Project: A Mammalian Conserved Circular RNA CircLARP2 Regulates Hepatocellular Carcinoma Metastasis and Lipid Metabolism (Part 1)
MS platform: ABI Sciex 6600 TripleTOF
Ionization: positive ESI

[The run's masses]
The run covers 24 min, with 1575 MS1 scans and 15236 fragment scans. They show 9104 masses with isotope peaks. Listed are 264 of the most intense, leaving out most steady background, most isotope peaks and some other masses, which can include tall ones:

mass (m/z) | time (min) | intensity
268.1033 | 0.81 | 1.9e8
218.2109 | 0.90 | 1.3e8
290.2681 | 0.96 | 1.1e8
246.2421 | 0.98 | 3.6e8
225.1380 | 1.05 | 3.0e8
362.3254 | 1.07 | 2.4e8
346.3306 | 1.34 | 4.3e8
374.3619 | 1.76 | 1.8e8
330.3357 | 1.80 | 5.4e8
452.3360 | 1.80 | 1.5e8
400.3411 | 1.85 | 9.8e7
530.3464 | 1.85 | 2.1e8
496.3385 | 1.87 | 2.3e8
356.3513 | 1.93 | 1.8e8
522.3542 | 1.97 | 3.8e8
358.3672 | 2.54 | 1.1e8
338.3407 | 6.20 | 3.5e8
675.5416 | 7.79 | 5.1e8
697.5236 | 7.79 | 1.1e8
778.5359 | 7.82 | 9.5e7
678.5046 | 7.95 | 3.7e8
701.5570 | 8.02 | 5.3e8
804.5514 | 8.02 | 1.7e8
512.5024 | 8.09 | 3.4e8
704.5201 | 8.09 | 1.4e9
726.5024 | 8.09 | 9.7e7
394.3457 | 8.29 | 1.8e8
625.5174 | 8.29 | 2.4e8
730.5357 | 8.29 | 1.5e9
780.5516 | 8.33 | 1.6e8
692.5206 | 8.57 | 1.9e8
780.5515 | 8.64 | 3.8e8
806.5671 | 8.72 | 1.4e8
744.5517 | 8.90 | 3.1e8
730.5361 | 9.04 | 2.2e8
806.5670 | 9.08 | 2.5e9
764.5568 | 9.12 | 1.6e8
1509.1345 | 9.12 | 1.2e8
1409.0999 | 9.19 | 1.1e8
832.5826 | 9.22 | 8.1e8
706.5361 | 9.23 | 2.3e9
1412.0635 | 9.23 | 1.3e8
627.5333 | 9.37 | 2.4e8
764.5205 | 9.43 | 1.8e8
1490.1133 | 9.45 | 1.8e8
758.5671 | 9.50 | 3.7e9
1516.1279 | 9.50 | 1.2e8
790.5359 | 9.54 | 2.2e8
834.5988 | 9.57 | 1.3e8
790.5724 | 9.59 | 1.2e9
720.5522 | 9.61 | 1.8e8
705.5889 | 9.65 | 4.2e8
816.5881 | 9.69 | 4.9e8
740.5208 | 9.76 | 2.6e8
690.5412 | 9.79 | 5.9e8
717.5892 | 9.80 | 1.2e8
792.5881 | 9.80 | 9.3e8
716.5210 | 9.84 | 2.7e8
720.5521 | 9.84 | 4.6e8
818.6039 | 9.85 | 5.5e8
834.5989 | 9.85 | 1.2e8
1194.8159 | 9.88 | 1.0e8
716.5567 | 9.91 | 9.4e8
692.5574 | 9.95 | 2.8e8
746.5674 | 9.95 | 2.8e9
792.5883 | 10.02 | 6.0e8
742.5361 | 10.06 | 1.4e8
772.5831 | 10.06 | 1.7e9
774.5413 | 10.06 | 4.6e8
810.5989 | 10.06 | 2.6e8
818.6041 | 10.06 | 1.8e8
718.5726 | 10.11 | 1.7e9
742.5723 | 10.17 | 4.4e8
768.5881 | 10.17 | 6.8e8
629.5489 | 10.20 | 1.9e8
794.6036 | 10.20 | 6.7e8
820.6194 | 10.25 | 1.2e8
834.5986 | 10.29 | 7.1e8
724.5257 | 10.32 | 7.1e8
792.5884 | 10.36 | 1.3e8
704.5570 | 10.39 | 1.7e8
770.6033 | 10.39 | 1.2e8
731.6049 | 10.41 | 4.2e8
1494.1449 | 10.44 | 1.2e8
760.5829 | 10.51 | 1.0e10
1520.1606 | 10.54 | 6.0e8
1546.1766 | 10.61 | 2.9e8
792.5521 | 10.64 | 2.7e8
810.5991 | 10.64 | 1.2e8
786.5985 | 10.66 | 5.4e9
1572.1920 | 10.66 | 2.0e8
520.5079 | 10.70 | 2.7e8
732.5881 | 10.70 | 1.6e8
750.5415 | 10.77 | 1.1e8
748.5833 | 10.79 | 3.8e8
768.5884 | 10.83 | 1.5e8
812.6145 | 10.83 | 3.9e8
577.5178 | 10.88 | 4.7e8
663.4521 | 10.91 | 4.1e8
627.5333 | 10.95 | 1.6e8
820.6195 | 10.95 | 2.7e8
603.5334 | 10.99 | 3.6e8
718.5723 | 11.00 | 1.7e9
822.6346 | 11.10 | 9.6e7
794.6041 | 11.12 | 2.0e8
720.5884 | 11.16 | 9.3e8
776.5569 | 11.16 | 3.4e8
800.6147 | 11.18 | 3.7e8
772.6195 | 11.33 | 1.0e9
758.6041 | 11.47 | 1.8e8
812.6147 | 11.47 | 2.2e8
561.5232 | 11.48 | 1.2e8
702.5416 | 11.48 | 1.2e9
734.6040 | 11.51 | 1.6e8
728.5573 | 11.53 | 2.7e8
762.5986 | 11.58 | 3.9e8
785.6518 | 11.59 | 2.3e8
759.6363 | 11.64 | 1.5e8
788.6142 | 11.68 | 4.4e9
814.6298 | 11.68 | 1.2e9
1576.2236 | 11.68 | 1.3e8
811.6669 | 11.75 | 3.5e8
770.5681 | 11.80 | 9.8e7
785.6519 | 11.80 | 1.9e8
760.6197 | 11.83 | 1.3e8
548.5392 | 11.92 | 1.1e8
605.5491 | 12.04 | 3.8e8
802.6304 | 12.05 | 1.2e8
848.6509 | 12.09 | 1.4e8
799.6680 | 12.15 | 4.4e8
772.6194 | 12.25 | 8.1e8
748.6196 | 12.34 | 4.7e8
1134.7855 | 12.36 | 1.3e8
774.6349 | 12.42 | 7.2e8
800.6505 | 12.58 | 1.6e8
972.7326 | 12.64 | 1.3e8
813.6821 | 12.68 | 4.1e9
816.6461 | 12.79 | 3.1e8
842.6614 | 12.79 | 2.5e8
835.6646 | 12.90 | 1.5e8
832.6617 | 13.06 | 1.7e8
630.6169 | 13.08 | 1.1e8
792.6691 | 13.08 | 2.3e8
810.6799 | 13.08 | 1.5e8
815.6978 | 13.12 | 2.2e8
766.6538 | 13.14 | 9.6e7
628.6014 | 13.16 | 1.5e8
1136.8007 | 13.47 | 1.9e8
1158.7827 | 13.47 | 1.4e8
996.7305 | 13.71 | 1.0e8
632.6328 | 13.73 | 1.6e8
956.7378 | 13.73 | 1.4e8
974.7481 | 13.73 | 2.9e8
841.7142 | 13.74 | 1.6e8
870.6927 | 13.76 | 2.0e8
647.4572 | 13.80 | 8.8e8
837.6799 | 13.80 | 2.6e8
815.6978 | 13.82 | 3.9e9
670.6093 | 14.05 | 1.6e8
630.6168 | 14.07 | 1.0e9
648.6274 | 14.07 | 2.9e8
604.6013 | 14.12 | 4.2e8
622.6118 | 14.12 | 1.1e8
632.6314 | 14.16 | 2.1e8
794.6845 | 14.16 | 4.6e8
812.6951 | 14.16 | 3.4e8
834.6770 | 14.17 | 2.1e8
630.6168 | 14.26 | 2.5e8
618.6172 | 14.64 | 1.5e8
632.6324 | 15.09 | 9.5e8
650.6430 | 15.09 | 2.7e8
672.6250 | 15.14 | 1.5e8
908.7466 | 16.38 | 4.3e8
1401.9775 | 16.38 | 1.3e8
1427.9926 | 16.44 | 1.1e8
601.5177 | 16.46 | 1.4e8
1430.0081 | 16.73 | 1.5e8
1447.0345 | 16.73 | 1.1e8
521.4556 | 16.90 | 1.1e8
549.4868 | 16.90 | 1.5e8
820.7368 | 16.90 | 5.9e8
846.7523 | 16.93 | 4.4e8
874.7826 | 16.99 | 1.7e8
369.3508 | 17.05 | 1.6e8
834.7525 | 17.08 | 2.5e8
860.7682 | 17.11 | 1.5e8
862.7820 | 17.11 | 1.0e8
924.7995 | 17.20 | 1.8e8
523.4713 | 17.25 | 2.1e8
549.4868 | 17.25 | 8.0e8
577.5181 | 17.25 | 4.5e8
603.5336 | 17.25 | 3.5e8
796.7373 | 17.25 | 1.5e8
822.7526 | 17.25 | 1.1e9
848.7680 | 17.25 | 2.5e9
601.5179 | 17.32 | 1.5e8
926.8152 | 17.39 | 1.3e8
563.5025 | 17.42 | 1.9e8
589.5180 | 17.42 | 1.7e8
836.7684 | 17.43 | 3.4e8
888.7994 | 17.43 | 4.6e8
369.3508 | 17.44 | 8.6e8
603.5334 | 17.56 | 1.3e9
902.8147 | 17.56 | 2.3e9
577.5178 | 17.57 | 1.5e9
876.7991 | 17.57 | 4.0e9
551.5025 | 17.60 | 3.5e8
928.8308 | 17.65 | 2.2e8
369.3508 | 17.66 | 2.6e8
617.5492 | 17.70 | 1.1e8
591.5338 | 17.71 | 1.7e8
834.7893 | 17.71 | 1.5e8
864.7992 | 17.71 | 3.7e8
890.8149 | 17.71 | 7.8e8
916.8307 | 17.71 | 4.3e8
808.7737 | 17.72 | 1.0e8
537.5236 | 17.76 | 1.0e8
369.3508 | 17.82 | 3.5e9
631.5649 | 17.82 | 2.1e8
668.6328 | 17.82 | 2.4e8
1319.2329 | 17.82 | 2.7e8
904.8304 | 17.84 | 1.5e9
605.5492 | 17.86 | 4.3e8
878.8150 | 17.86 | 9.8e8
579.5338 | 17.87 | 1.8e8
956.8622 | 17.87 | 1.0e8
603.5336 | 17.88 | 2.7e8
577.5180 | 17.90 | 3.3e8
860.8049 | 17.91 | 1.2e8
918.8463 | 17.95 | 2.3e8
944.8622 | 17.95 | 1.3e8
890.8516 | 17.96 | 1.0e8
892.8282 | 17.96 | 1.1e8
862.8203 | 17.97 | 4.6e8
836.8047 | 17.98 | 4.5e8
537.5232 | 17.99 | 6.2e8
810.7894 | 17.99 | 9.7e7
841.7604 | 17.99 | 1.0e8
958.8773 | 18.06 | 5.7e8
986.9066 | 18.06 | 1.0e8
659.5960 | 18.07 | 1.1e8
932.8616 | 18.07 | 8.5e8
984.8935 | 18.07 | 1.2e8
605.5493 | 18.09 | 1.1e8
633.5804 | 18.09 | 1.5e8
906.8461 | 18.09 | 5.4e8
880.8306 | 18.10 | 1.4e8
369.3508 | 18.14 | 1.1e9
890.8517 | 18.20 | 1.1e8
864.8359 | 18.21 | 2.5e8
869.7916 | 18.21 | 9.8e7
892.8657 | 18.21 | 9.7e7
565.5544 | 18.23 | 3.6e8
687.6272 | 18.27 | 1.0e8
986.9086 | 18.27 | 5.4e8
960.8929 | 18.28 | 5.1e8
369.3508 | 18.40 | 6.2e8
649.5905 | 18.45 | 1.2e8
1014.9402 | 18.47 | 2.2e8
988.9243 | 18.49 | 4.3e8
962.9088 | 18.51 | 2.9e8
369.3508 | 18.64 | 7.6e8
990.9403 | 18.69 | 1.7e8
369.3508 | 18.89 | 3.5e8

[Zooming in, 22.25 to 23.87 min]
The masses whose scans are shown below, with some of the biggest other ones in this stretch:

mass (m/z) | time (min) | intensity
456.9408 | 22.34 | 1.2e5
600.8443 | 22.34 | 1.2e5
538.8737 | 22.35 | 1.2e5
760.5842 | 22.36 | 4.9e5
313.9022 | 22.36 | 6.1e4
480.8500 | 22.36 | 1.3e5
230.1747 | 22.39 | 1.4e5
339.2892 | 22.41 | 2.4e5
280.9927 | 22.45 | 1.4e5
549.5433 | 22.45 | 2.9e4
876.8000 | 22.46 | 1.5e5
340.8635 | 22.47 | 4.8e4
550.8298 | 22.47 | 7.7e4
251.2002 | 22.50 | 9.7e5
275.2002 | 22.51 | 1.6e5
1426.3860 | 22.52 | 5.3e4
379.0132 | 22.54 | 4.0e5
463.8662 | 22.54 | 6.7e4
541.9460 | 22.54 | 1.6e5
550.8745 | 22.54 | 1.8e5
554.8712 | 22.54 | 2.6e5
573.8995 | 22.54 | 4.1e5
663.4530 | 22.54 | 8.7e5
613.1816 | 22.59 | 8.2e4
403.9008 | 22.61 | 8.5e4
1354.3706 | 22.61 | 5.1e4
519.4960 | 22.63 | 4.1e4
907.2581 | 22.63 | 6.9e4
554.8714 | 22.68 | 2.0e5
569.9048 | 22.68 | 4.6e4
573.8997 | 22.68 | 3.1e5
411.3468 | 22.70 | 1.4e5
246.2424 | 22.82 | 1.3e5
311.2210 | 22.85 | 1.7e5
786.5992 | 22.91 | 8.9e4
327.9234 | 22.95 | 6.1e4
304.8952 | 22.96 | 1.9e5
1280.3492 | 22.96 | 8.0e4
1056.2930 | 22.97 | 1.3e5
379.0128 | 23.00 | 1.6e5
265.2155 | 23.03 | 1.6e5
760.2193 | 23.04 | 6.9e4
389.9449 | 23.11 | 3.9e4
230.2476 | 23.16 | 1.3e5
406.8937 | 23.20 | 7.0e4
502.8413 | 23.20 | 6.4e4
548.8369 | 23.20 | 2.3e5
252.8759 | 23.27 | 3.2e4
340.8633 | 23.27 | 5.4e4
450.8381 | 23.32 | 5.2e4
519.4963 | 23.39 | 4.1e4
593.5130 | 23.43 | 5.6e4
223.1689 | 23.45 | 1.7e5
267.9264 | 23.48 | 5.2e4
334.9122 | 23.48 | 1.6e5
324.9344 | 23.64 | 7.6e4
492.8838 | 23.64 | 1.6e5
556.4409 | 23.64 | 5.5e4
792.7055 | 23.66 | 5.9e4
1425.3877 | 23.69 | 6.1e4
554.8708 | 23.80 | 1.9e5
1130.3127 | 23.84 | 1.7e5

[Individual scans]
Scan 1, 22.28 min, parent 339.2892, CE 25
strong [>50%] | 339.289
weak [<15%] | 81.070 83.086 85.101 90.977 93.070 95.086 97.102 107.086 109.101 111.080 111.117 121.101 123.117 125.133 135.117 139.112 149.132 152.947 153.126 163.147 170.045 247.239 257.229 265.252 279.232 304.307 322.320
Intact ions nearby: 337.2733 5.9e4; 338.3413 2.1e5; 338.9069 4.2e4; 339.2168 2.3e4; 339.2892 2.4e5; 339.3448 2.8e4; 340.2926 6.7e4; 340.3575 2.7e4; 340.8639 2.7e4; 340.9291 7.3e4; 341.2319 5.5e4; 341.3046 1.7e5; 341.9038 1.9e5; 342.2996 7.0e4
The ion is C21H39O3+.
Annotated peaks:
- 81.070 C6H9+
- 83.086 C6H11+
- 85.101 C6H13+
- 93.070 C7H9+
- 95.086 C7H11+
- 97.102 C7H13+
- 107.086 C8H11+
- 109.101 C8H13+
- 111.080 C7H11O+
- 111.117 C8H15+
- 121.101 C9H13+
- 123.117 C9H15+
- 125.133 C9H17+
- 135.117 C10H15+
- 139.112 C9H15O+
- 149.132 C11H17+ (loss of C10H22O3)
- 163.147 C12H19+ (loss of C9H20O3)
- 279.232 C18H31O2+ (loss of C3H8O)
- 339.289 precursor

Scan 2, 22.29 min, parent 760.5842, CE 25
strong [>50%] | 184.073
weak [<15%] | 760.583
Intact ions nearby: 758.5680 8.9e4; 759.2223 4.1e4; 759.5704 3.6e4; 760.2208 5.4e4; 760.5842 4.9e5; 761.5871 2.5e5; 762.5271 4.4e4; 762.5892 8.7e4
C42H83NO8P+; most likely C42H82NO8P as [M+H]+. No structure assigned.
Annotated peaks:
- 184.073 C5H15NO4P+
- 760.583 precursor

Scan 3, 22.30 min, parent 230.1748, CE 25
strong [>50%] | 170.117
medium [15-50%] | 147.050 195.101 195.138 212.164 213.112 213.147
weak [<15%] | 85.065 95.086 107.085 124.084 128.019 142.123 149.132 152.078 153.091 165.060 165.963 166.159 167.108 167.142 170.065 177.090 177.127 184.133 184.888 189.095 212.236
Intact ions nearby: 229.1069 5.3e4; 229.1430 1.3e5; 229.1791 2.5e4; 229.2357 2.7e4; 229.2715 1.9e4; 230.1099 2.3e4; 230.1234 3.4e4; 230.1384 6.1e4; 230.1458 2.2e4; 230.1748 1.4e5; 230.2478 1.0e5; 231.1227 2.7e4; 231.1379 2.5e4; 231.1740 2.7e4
The ion is C12H24NO3+.
Annotated peaks:
- 85.065 C5H9O+ (loss of C7H15NO2)
- 95.086 C7H11+ (loss of C5H13NO3)
- 107.085 C8H11+
- 149.132 C11H17+
- 153.091 C9H13O2+
- 166.159 C11H20N+ (loss of CH2O2 + H2O)
- 167.142 C11H19O+ (loss of CH5NO2)
- 170.117 C9H16NO2+ (loss of C3H8O)
- 177.127 C12H17O+ (loss of 2 H2O + NH3)
- 184.133 C10H18NO2+ (loss of C2H6O)
- 195.138 C12H19O2+ (loss of H2O + NH3)
- 212.164 C12H22NO2+ (loss of H2O)

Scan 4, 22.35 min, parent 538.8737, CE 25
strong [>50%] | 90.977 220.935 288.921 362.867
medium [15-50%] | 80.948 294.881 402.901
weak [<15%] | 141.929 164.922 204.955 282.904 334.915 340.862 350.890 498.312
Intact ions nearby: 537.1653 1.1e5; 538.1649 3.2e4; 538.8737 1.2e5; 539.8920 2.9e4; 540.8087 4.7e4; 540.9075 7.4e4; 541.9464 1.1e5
Likely inorganic or metal-containing ion.

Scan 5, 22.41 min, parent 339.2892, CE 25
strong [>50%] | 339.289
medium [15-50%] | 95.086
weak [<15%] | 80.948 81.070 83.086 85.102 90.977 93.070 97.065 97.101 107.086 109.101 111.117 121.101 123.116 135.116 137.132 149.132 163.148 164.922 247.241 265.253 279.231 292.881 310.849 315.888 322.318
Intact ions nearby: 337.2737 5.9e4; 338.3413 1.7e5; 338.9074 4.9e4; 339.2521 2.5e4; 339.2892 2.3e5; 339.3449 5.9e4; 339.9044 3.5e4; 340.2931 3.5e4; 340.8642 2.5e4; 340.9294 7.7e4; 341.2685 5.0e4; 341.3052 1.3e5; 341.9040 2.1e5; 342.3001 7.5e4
C21H39O3+; most likely C21H40O4 as [M+H-H2O]+. No structure assigned. Likely class: Glycerolipids.
Annotated peaks:
- 81.070 C6H9+
- 83.086 C6H11+
- 85.102 C6H13+
- 93.070 C7H9+
- 95.086 C7H11+
- 97.065 C6H9O+
- 97.101 C7H13+
- 107.086 C8H11+
- 109.101 C8H13+
- 111.117 C8H15+
- 121.101 C9H13+
- 123.116 C9H15+
- 135.116 C10H15+
- 137.132 C10H17+
- 149.132 C11H17+ (loss of C10H22O3)
- 163.148 C12H19+ (loss of C9H20O3)
- 265.253 C18H33O+ (loss of C3H6O2)
- 279.231 C18H31O2+ (loss of C3H8O)
- 339.289 precursor

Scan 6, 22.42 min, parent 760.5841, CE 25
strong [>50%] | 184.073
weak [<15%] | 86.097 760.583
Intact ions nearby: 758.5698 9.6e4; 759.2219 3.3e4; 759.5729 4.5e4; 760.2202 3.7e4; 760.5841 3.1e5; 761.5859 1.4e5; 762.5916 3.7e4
Fragments are those of a phosphatidylcholine. Mass fits PC 34:1, C42H82NO8P, as [M+H]+. Only the total of carbons and double bonds is known.
Annotated peaks:
- 184.073 C5H15NO4P+
- 760.583 precursor

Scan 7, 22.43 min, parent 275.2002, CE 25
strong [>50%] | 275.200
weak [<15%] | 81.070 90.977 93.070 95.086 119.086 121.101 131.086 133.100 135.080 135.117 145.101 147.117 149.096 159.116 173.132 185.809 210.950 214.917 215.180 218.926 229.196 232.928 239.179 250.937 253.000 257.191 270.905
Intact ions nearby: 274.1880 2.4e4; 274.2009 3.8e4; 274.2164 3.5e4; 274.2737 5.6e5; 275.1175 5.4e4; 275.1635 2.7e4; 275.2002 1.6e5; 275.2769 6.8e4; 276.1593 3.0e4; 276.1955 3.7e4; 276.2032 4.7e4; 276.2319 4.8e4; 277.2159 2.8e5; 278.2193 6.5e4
The ion is C18H27O2+.
Annotated peaks:
- 81.070 C6H9+ (loss of C12H18O2)
- 93.070 C7H9+ (loss of C11H18O2)
- 95.086 C7H11+ (loss of C11H16O2)
- 119.086 C9H11+ (loss of C9H16O2)
- 121.101 C9H13+ (loss of C9H14O2)
- 131.086 C10H11+ (loss of C8H16O2)
- 133.100 C10H13+ (loss of C8H14O2)
- 135.080 C9H11O+ (loss of C9H16O)
- 135.117 C10H15+ (loss of C8H12O2)
- 145.101 C11H13+ (loss of C7H14O2)
- 147.117 C11H15+ (loss of C7H12O2)
- 149.096 C10H13O+ (loss of C8H14O)
- 159.116 C12H15+ (loss of C6H12O2)
- 173.132 C13H17+ (loss of C5H10O2)
- 215.180 C16H23+ (loss of C2H4O2)
- 229.196 C17H25+ (loss of CH2O2)
- 239.179 C18H23+ (loss of 2 H2O)
- 257.191 C18H25O+ (loss of H2O)
- 275.200 precursor

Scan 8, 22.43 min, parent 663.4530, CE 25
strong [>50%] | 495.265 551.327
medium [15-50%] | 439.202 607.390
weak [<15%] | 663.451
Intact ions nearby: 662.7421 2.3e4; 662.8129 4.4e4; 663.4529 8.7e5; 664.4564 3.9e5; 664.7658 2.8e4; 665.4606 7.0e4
C42H63O4P, seen as [M+H]+. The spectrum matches Tris(2,4-di-tert-butylphenyl)phosphate, CC(C)(C)c1ccc(OP(=O)(Oc2ccc(C(C)(C)C)cc2C(C)(C)C)Oc2ccc(C(C)(C)C)cc2C(C)(C)C)c(C(C)(C)C)c1 (MSI level 2). (Organic acids and derivatives / Organic phosphoric acids and derivatives).
Annotated peaks:
- 439.202 C26H32O4P+
- 495.265 C30H40O4P+ (loss of C12H24)
- 551.327 C34H48O4P+ (loss of C8H16)
- 607.390 C38H56O4P+ (loss of C4H8)
- 663.451 precursor

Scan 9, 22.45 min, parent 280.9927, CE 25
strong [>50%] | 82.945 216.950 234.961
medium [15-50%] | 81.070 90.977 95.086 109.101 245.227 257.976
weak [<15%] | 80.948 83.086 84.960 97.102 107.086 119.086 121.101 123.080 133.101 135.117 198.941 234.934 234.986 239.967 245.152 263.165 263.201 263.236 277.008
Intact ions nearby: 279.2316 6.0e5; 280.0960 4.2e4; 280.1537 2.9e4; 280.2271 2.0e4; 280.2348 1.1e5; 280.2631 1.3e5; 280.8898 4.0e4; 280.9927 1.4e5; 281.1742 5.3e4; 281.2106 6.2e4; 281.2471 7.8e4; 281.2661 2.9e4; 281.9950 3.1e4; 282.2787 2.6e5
Unknown. The spectrum may be mixed.

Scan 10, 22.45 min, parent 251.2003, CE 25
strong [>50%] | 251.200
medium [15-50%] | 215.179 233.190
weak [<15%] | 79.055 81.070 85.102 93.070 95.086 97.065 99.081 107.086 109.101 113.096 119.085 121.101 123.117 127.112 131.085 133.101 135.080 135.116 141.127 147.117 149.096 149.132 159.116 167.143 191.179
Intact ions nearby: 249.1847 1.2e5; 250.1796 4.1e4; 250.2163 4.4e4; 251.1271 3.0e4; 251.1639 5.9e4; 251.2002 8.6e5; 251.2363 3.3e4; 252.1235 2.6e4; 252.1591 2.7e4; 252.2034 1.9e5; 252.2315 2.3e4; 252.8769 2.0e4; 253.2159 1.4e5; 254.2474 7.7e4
The ion is C16H27O2+.
Annotated peaks:
- 79.055 C6H7+ (loss of C10H20O2)
- 81.070 C6H9+ (loss of C10H18O2)
- 85.102 C6H13+ (loss of C10H14O2)
- 93.070 C7H9+ (loss of C9H18O2)
- 95.086 C7H11+ (loss of C9H16O2)
- 97.065 C6H9O+ (loss of C10H18O)
- 99.081 C6H11O+ (loss of C10H16O)
- 107.086 C8H11+ (loss of C8H16O2)
- 109.101 C8H13+ (loss of C8H14O2)
- 113.096 C7H13O+ (loss of C9H14O)
- 119.085 C9H11+ (loss of C7H16O2)
- 121.101 C9H13+ (loss of C7H14O2)
- 123.117 C9H15+ (loss of C7H12O2)
- 127.112 C8H15O+ (loss of C8H12O)
- 131.085 C10H11+
- 133.101 C10H13+ (loss of C6H14O2)
- 135.080 C9H11O+ (loss of C7H16O)
- 135.116 C10H15+ (loss of C6H12O2)
- 141.127 C9H17O+ (loss of C7H10O)
- 147.117 C11H15+ (loss of C5H12O2)
- 149.096 C10H13O+ (loss of C6H14O)
- 149.132 C11H17+ (loss of C5H10O2)
- 167.143 C11H19O+ (loss of C5H8O)
- 191.179 C14H23+ (loss of C2H4O2)
- 215.179 C16H23+ (loss of 2 H2O)
- 233.190 C16H25O+ (loss of H2O)
- 251.200 precursor

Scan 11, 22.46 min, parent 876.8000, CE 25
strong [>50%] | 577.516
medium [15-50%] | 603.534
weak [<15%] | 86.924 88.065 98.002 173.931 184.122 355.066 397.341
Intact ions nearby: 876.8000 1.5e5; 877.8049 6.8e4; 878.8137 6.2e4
triacylglycerol; TG 52:2; C55H102O6; [M+NH4]+.
Annotated peaks:
- 603.534 C39H71O4+

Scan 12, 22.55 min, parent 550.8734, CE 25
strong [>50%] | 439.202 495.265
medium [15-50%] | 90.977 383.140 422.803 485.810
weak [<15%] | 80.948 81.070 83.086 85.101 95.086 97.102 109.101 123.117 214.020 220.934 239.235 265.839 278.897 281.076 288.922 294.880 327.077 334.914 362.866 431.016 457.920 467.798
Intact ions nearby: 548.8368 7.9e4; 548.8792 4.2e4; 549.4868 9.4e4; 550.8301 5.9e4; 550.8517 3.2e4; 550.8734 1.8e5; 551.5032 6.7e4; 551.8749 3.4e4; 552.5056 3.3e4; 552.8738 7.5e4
Low-mass fragments fit 123.117 C9H15+, 109.101 C8H13+, 97.102 C7H13+, 95.086 C7H11+, 85.101 C6H13+, 83.086 C6H11+, 81.070 C6H9+.

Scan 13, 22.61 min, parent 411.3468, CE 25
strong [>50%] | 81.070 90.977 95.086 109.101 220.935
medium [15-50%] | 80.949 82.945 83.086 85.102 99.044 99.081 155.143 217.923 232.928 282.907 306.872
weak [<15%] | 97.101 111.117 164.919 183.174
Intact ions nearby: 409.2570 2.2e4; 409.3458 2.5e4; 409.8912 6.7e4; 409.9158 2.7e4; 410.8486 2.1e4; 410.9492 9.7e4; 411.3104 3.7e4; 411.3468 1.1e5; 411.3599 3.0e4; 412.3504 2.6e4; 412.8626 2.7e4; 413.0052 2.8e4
Low-mass fragments fit 155.143 C10H19O+, 111.117 C8H15+, 109.101 C8H13+, 99.081 C6H11O+, 99.044 C5H7O2+, 97.101 C7H13+, 95.086 C7H11+, 85.102 C6H13+, 83.086 C6H11+, 81.070 C6H9+. The spectrum may be mixed.

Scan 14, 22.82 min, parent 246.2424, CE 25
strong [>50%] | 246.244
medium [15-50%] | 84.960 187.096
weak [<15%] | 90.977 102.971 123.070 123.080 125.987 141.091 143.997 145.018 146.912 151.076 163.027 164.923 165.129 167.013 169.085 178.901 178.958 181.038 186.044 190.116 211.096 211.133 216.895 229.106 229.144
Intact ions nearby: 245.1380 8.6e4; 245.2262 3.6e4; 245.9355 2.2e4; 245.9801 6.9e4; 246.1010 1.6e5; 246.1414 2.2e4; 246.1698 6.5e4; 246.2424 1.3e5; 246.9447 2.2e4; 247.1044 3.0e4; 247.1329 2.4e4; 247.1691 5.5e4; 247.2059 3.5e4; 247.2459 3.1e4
Unassigned. The spectrum may be mixed.

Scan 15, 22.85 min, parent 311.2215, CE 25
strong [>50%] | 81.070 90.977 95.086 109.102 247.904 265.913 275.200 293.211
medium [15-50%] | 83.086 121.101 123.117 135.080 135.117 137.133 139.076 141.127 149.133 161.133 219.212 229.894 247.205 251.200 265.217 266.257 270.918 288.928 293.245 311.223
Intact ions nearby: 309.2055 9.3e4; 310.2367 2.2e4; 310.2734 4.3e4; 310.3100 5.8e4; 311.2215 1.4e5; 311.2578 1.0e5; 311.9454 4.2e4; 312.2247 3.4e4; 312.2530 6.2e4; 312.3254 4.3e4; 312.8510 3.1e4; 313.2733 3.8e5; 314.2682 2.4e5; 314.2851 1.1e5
The ion is C18H31O4+.
Annotated peaks:
- 81.070 C6H9+
- 83.086 C6H11+
- 95.086 C7H11+
- 109.102 C8H13+
- 121.101 C9H13+ (loss of C9H18O4)
- 123.117 C9H15+ (loss of C9H16O4)
- 135.080 C9H11O+ (loss of C9H20O3)
- 135.117 C10H15+ (loss of C8H16O4)
- 137.133 C10H17+ (loss of C8H14O4)
- 139.076 C8H11O2+ (loss of C10H20O2)
- 141.127 C9H17O+ (loss of C9H14O3)
- 149.133 C11H17+ (loss of C7H14O4)
- 161.133 C12H17+ (loss of C6H14O4)
- 219.212 C16H27+ (loss of C2H4O4)
- 247.205 C17H27O+ (loss of CH2O2 + H2O)
- 251.200 C16H27O2+ (loss of C2H4O2)
- 265.217 C17H29O2+ (loss of CH2O2)
- 275.200 C18H27O2+ (loss of 2 H2O)
- 293.211 C18H29O3+ (loss of H2O)
- 311.223 precursor

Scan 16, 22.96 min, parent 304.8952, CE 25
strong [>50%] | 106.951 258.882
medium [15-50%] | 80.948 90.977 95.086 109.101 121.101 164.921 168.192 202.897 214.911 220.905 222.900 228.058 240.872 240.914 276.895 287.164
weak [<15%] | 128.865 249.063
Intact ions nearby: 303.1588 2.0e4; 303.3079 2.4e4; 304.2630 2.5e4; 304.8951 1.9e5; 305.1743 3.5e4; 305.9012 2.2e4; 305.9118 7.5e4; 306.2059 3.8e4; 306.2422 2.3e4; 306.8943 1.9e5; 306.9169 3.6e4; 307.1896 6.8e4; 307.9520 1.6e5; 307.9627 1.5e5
Likely inorganic or metal-containing ion.

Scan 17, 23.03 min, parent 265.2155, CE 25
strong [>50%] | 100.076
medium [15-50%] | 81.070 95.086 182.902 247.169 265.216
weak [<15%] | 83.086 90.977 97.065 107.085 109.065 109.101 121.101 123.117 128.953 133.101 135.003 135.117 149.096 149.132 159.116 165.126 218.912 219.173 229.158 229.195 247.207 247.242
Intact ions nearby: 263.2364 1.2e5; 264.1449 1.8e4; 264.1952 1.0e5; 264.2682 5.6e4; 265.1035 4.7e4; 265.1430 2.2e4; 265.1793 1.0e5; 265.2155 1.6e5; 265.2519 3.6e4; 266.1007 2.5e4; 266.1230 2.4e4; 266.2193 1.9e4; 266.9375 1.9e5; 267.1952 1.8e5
Tentative composition C17H29O2+. The spectrum may be mixed.

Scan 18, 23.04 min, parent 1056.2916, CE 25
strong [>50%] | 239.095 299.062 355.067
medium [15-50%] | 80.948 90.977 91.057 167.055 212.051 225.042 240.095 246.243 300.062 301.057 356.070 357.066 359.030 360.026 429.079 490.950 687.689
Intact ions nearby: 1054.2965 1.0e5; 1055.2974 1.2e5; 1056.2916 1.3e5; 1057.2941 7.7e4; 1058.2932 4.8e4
Likely siloxane background ion.

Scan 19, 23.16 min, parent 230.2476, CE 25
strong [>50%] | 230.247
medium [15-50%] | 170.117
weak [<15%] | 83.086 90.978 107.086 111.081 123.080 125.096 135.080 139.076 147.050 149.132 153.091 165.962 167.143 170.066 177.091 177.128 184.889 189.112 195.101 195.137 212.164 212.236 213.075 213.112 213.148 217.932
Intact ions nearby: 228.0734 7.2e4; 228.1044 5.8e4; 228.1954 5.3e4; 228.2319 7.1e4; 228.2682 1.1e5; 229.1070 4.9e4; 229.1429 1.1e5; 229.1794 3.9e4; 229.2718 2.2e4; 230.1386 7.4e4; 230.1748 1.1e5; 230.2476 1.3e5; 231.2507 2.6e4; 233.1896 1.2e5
Tentative composition C14H32NO+. This spectrum alone may not be enough to confirm it. The spectrum may be mixed.

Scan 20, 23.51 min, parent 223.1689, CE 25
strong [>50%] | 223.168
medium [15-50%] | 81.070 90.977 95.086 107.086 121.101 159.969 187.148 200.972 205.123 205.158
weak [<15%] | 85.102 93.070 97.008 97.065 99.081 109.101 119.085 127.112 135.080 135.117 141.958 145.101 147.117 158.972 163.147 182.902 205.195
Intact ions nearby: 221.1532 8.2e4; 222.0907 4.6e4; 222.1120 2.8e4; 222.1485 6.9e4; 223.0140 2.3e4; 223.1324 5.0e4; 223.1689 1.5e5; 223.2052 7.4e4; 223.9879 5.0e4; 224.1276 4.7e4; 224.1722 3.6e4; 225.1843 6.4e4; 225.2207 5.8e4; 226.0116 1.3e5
The ion is C14H23O2+.
Annotated peaks:
- 81.070 C6H9+ (loss of C8H14O2)
- 85.102 C6H13+ (loss of C8H10O2)
- 93.070 C7H9+ (loss of C7H14O2)
- 95.086 C7H11+ (loss of C7H12O2)
- 97.065 C6H9O+ (loss of C8H14O)
- 99.081 C6H11O+ (loss of C8H12O)
- 107.086 C8H11+ (loss of C6H12O2)
- 109.101 C8H13+ (loss of C6H10O2)
- 119.085 C9H11+ (loss of C5H12O2)
- 121.101 C9H13+ (loss of C5H10O2)
- 127.112 C8H15O+ (loss of C6H8O)
- 135.080 C9H11O+ (loss of C5H12O)
- 135.117 C10H15+ (loss of C4H8O2)
- 145.101 C11H13+
- 147.117 C11H15+ (loss of C3H8O2)
- 163.147 C12H19+ (loss of C2H4O2)
- 187.148 C14H19+ (loss of 2 H2O)
- 205.158 C14H21O+ (loss of H2O)
- 223.168 precursor

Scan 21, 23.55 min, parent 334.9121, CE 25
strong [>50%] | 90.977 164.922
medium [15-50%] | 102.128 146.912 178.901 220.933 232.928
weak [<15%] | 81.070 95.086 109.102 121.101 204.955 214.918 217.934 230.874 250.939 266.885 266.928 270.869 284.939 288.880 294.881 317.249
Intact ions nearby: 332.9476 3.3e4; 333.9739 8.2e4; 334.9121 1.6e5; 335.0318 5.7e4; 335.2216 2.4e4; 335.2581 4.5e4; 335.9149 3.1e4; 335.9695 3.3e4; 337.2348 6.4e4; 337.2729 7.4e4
Likely inorganic or metal-containing ion.

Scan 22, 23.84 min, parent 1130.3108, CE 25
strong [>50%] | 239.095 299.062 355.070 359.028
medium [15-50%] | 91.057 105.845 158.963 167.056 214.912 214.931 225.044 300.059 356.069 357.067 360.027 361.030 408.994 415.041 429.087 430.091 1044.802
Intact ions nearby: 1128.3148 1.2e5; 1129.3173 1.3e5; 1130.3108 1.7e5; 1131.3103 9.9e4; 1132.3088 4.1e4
Likely siloxane background ion.

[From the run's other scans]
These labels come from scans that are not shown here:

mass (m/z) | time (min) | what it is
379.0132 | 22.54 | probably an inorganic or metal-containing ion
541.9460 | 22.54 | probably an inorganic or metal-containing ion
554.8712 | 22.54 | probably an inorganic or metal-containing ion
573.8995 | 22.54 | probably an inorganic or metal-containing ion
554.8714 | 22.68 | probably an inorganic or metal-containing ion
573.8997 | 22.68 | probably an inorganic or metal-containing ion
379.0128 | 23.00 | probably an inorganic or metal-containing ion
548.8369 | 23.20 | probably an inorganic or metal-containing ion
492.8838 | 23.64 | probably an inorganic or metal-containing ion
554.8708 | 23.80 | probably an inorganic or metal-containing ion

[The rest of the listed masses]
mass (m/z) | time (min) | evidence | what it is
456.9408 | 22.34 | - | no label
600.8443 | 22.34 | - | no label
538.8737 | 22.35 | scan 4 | probably an inorganic or metal-containing ion
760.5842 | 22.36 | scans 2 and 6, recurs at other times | PC 34:1, C42H82NO8P [M+H]+ (perhaps background, or a peak's tail)
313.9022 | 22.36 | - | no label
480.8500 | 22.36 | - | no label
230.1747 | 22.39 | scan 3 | C12H24NO3+
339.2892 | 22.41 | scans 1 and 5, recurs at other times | probably C21H40O4 [M+H-H2O]+ (perhaps background, or a peak's tail)
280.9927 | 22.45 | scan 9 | no label
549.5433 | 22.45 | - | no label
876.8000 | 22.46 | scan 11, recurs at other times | TG 52:2, C55H102O6 [M+NH4]+ (perhaps background, or a peak's tail)
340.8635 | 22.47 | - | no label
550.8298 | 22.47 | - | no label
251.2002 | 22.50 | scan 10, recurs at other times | C16H27O2+ (perhaps background, or a peak's tail)
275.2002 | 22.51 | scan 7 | C18H27O2+
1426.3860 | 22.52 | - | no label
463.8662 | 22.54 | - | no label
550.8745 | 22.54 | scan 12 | no label
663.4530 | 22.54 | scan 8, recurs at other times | putatively Tris(2,4-di-tert-butylphenyl)phosphate, C42H63O4P [M+H]+, usually a lab contaminant (perhaps background, or a peak's tail)
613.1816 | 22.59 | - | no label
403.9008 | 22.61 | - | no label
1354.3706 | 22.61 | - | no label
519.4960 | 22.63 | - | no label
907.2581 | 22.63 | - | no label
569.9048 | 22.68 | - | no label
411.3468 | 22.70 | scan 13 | no label
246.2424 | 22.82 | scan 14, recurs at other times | no label (perhaps background, or a peak's tail)
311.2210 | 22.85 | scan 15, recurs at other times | C18H31O4+ (perhaps background, or a peak's tail)
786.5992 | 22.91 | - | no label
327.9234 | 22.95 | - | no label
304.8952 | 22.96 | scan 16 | probably an inorganic or metal-containing ion
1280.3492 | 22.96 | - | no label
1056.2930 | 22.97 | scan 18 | probably a siloxane background ion
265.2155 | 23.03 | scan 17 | tentatively C17H29O2+ (the spectrum may be mixed)
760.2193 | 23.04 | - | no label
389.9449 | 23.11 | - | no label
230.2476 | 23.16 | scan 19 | tentatively C14H32NO+ (the spectrum may be mixed)
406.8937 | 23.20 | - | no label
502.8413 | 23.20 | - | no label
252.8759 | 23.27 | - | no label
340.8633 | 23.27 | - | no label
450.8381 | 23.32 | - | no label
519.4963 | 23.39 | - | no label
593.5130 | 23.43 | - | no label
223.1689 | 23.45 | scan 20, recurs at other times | C14H23O2+ (perhaps background, or a peak's tail)
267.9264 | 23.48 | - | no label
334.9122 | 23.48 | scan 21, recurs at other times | probably an inorganic or metal-containing ion (perhaps background, or a peak's tail)
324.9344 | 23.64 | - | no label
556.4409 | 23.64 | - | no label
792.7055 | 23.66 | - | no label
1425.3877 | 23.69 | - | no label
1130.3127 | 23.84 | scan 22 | probably a siloxane background ion